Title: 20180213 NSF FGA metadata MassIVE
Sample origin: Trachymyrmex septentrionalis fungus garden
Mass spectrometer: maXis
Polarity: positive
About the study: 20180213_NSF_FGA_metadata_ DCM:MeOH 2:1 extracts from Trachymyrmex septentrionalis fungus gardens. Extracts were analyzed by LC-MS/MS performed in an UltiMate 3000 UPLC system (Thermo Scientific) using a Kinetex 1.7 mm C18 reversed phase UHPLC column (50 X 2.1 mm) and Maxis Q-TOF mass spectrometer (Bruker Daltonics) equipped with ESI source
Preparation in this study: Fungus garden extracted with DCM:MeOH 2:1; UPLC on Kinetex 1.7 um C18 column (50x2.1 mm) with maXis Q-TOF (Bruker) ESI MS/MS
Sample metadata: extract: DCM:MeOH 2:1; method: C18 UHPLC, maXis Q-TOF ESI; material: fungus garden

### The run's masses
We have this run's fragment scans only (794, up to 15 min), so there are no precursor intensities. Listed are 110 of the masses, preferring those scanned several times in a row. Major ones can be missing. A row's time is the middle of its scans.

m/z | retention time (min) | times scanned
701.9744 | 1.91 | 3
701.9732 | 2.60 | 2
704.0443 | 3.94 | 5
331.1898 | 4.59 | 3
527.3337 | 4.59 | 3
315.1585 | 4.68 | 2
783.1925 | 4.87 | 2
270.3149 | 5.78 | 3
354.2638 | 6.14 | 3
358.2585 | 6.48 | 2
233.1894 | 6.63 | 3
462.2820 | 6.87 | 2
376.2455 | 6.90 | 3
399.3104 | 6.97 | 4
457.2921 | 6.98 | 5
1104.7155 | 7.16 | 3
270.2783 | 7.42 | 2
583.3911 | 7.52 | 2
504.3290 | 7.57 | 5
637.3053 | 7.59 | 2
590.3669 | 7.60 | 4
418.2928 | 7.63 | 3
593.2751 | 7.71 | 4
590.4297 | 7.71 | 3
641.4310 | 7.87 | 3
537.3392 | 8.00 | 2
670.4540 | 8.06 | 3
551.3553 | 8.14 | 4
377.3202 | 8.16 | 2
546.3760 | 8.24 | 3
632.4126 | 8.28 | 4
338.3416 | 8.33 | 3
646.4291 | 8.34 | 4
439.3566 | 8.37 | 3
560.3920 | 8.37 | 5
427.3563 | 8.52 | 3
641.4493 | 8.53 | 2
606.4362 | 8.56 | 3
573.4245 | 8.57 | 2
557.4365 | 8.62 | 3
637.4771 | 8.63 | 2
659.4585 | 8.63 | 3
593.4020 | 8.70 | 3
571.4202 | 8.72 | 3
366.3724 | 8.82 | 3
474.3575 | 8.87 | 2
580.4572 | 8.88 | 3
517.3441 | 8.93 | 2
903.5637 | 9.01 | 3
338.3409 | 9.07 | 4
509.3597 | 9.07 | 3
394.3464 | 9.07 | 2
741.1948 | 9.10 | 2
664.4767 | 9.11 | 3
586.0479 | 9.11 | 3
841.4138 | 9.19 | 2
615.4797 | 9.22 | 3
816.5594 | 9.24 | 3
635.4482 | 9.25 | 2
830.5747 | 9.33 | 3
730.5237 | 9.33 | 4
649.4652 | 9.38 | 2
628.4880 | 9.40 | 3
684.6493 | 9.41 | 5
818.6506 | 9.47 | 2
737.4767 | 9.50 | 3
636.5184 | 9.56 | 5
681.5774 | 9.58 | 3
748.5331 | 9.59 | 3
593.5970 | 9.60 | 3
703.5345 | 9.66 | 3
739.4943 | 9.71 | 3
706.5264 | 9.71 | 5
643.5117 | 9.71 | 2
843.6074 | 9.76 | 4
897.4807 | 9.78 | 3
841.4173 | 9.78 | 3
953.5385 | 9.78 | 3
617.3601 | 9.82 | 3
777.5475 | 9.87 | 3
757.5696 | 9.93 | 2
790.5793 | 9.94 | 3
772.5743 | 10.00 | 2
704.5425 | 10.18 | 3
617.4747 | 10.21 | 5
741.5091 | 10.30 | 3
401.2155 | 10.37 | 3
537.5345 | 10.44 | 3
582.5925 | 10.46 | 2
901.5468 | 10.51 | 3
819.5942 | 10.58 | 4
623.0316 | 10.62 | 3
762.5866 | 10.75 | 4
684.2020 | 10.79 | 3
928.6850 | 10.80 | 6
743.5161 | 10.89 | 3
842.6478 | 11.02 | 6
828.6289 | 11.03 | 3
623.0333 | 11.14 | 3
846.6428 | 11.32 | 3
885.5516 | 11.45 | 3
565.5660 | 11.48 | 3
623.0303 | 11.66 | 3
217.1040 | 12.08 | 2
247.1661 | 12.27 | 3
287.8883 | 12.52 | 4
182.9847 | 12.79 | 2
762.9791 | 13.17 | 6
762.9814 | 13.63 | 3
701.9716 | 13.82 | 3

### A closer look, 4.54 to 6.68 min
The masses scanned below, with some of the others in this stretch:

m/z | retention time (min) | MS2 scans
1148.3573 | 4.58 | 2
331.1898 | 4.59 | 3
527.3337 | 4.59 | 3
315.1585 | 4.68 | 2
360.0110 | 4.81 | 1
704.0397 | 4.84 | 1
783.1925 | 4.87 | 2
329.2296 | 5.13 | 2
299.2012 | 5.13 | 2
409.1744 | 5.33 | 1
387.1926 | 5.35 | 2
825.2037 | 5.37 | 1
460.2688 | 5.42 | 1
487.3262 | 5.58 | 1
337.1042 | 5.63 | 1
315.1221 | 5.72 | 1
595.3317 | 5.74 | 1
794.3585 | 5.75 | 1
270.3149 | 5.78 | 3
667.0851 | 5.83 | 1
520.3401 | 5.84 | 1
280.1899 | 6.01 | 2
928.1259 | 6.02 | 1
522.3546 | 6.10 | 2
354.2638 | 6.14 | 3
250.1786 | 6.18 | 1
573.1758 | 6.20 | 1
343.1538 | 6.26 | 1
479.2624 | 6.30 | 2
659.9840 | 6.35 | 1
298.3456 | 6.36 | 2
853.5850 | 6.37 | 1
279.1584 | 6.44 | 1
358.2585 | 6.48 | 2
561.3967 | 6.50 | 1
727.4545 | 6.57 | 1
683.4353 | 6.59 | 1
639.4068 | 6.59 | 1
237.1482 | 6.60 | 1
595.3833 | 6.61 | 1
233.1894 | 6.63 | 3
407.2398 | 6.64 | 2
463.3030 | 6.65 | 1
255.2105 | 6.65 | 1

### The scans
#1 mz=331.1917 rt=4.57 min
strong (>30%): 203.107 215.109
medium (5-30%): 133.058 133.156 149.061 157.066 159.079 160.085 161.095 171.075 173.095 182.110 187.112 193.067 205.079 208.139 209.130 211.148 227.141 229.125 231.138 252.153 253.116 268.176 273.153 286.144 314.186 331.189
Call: Likely formula C20H26O4 ([M+H]+, ion C20H27O4+). Confidence 0.81.

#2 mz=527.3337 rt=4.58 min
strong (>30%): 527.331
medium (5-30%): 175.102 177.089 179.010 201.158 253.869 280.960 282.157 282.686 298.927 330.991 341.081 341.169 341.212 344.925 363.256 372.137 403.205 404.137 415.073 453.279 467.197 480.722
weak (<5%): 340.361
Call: Best ion formula, uncertain: C30H48NaO6+.

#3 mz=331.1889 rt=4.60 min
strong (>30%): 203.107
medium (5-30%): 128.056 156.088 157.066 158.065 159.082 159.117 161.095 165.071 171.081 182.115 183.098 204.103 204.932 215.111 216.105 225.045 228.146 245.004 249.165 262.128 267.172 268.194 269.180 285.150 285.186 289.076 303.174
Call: Mass differences fit CH2O2 + H2O to 267.172. Likely formula C20H26O4 ([M+H]+, ion C20H27O4+). Much of the strong signal is not assigned to this ion.

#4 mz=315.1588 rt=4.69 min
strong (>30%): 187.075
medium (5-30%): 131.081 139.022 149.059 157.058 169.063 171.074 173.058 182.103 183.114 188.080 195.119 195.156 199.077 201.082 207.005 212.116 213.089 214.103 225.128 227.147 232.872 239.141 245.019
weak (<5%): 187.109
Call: Likely formula C19H22O4 ([M+H]+, ion C19H23O4+). Confidence 0.83.

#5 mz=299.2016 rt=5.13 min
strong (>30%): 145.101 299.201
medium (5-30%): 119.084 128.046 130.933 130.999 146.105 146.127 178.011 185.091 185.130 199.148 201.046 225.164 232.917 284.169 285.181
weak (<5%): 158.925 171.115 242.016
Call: The ion is C20H27O2+. A better scan would help confirm this. Confidence 0.96.

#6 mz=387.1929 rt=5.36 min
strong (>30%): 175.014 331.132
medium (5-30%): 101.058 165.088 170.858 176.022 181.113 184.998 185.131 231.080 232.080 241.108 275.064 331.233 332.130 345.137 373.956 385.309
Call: Mass differences fit C4H8 to 331.132. Best ion formula, uncertain: C19H32O6P+. Confidence 0.66.
Structure candidates for C19H31O6P [M+H]+, most likely first:
CC(C)(C)c1ccc(OP2(=O)OCC(CO)(CO)CO2)c(C(C)(C)C)c1 (in silico) 18%
not listed 82%

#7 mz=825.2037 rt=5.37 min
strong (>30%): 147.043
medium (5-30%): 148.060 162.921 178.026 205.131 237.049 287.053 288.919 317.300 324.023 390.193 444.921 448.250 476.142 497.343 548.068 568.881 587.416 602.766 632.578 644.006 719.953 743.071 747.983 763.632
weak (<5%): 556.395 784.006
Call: Best ion formula, uncertain: C43H37O17+. Confidence 0.58.
Structure candidates for C43H36O17 [M+H]+, most likely first:
CC(=O)OC1C(COC(=O)C=Cc2ccc(O)cc2)OC(Oc2c(-c3ccc(O)cc3)oc3cc(O)cc(O)c3c2=O)C(OC(=O)C=Cc2ccc(O)cc2)C1OC(C)=O 38%
CC(=O)OCC1OC(Oc2c(-c3ccc(O)cc3)oc3cc(O)cc(O)c3c2=O)C(OC(=O)C=Cc2ccc(O)cc2)C(OC(C)=O)C1OC(=O)C=Cc1ccc(O)cc1 6%
CC(=O)OC1C(Oc2c(-c3ccc(O)cc3)oc3cc(O)cc(O)c3c2=O)OC(COC(=O)C=Cc2ccc(O)cc2)C(OC(=O)C=Cc2ccc(O)cc2)C1OC(C)=O 4%
not listed 52%

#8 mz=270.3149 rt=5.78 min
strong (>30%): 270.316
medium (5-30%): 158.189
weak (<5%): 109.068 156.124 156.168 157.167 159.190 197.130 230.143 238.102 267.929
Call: The ion is C18H40N+. A better scan would help confirm this. Confidence 0.97.

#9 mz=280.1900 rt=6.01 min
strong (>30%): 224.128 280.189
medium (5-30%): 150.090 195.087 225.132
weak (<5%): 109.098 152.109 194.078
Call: Likely formula C16H25NO3 ([M+H]+, ion C16H26NO3+). Confidence 0.97.

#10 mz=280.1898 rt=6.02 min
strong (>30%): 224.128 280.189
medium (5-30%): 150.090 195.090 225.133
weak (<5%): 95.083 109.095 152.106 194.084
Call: Mass differences fit C4H8 to 224.128. Likely formula C16H25NO3 ([M+H]+, ion C16H26NO3+). A better scan would help confirm this. Confidence 0.80.
Structure candidates for C16H25NO3 [M+H]+, most likely first:
Axomadol, COc1cccc(C2(O)CC(O)CCC2CN(C)C)c1 13%
not listed 87%

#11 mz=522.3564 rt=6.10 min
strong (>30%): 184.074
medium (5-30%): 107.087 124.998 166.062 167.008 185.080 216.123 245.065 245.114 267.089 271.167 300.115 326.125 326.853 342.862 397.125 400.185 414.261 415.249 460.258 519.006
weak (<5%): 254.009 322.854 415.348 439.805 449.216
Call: The ion is C26H53NO7P+. Confidence 0.96. Likely class: Glycerophospholipids.

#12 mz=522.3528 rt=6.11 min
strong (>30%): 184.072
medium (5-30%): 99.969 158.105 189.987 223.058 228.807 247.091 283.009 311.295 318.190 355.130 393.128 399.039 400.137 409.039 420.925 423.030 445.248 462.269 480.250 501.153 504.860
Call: Best ion formula, uncertain: C26H53NO7P+. Much of the strong signal is not assigned to this ion.

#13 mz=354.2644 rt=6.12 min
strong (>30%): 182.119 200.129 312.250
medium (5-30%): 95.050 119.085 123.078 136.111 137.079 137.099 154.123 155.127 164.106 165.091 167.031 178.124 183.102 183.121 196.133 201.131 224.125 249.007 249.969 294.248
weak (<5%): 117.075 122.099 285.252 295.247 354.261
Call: Best ion formula, uncertain: C20H36NO4+. A better scan would help confirm this. Confidence 0.89.

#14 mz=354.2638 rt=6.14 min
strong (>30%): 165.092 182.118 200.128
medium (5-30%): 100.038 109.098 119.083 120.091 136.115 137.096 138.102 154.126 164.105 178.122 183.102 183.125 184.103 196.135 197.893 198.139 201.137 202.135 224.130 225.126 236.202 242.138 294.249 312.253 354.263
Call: The ion is C20H36NO4+. Confidence 0.98.

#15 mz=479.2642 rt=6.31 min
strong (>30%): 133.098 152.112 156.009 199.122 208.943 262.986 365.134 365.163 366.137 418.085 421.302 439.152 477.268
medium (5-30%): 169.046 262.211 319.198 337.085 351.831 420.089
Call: Best ion formula, uncertain: C24H40NaO8+. This ion alone may not settle the call.

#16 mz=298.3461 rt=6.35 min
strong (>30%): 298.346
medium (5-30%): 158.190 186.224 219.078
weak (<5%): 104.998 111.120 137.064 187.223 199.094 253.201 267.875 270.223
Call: The ion is C20H44N+.

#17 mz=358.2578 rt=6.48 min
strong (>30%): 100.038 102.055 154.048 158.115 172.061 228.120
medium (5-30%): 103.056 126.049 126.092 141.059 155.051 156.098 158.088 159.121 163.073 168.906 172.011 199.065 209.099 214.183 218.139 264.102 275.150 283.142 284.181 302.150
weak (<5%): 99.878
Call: Best ion formula, uncertain: C19H36NO5+. A better scan would help confirm this. Much of the strong signal is not assigned to this ion.

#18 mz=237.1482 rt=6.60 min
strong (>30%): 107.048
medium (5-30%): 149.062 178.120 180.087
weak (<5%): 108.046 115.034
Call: Likely formula C14H20O3 ([M+H]+, ion C14H21O3+). Confidence 0.97.
Structure candidates for C14H20O3 [M+H]+, most likely first:
methyl 3-(4-butoxyphenyl)propanoate, CCCCOc1ccc(CCC(=O)OC)cc1 32%
methyl 3-[4-(2-methylpropoxy)phenyl]propanoate, COC(=O)CCc1ccc(OCC(C)C)cc1 4%
not listed 64%

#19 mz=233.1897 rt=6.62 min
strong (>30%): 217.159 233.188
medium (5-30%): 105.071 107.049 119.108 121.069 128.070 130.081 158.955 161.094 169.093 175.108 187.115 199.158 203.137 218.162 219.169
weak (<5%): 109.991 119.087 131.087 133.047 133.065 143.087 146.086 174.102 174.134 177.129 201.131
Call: Best ion formula, uncertain: C16H25O+.

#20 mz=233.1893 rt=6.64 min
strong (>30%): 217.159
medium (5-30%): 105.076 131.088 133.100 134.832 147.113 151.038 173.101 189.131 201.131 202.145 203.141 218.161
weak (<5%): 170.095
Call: Candidate ion formulas, none certain: C16H25O+ 0.30. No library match.

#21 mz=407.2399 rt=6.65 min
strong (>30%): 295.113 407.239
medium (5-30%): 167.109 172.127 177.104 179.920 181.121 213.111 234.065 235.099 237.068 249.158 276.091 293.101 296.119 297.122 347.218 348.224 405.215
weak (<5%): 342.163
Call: Mass differences fit C2H4O2 to 347.218. Best ion formula, uncertain: C21H36NaO6+.

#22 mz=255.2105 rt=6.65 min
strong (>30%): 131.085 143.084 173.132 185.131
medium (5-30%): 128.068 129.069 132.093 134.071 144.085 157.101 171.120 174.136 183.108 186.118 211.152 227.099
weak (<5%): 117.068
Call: The ion is C19H27+. Confidence 0.99.
Structure candidates, most likely first:
18-Norabieta-8,11,13-trien-4-ol, CC(C)c1ccc2c(c1)CCC1C(C)(O)CCCC21C as [M+H-H2O]+ 31%
CC1=CCCC2(C)c3ccc(C(C)C)cc3CCC12 as [M+H]+ (in silico) 6%
CC1=CCC2(C)c3ccc(C(C)C)cc3CCC2C1 as [M+H]+ 4%
not listed 59%

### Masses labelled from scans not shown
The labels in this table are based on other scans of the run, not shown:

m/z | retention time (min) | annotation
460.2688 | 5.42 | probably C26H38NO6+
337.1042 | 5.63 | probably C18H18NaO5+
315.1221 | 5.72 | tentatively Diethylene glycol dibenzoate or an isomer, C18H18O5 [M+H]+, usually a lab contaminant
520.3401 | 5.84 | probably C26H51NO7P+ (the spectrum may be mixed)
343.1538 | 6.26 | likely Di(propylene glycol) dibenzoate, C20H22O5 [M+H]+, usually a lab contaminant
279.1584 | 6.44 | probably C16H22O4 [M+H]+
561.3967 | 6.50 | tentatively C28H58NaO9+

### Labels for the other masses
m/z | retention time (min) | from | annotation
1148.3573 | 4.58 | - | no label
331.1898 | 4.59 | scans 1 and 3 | probably C20H26O4 [M+H]+
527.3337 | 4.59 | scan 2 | tentatively C30H48NaO6+
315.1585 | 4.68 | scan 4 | probably C19H22O4 [M+H]+
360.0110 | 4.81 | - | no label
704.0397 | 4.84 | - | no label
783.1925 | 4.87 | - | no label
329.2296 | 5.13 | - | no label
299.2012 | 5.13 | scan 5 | probably C20H27O2+
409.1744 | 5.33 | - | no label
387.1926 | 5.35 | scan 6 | tentatively C19H32O6P+
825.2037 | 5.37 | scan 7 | tentatively C43H37O17+
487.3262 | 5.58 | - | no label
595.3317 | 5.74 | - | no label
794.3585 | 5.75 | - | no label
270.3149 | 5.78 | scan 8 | probably C18H40N+
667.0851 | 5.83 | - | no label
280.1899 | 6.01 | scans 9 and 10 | probably C16H25NO3 [M+H]+
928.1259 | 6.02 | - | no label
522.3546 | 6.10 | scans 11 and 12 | C26H53NO7P+
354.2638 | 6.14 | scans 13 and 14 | tentatively C20H36NO4+
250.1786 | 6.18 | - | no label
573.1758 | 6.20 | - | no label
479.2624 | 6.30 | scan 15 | tentatively C24H40NaO8+
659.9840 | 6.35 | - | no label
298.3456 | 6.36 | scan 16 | probably C20H44N+
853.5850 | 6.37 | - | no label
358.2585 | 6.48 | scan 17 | tentatively C19H36NO5+ (the spectrum may be mixed)
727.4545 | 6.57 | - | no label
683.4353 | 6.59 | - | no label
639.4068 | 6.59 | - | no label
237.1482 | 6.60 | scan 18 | probably C14H20O3 [M+H]+
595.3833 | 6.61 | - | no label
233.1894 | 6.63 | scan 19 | tentatively C16H25O+
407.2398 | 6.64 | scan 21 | tentatively C21H36NaO6+
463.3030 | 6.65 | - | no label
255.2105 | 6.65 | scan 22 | C19H27+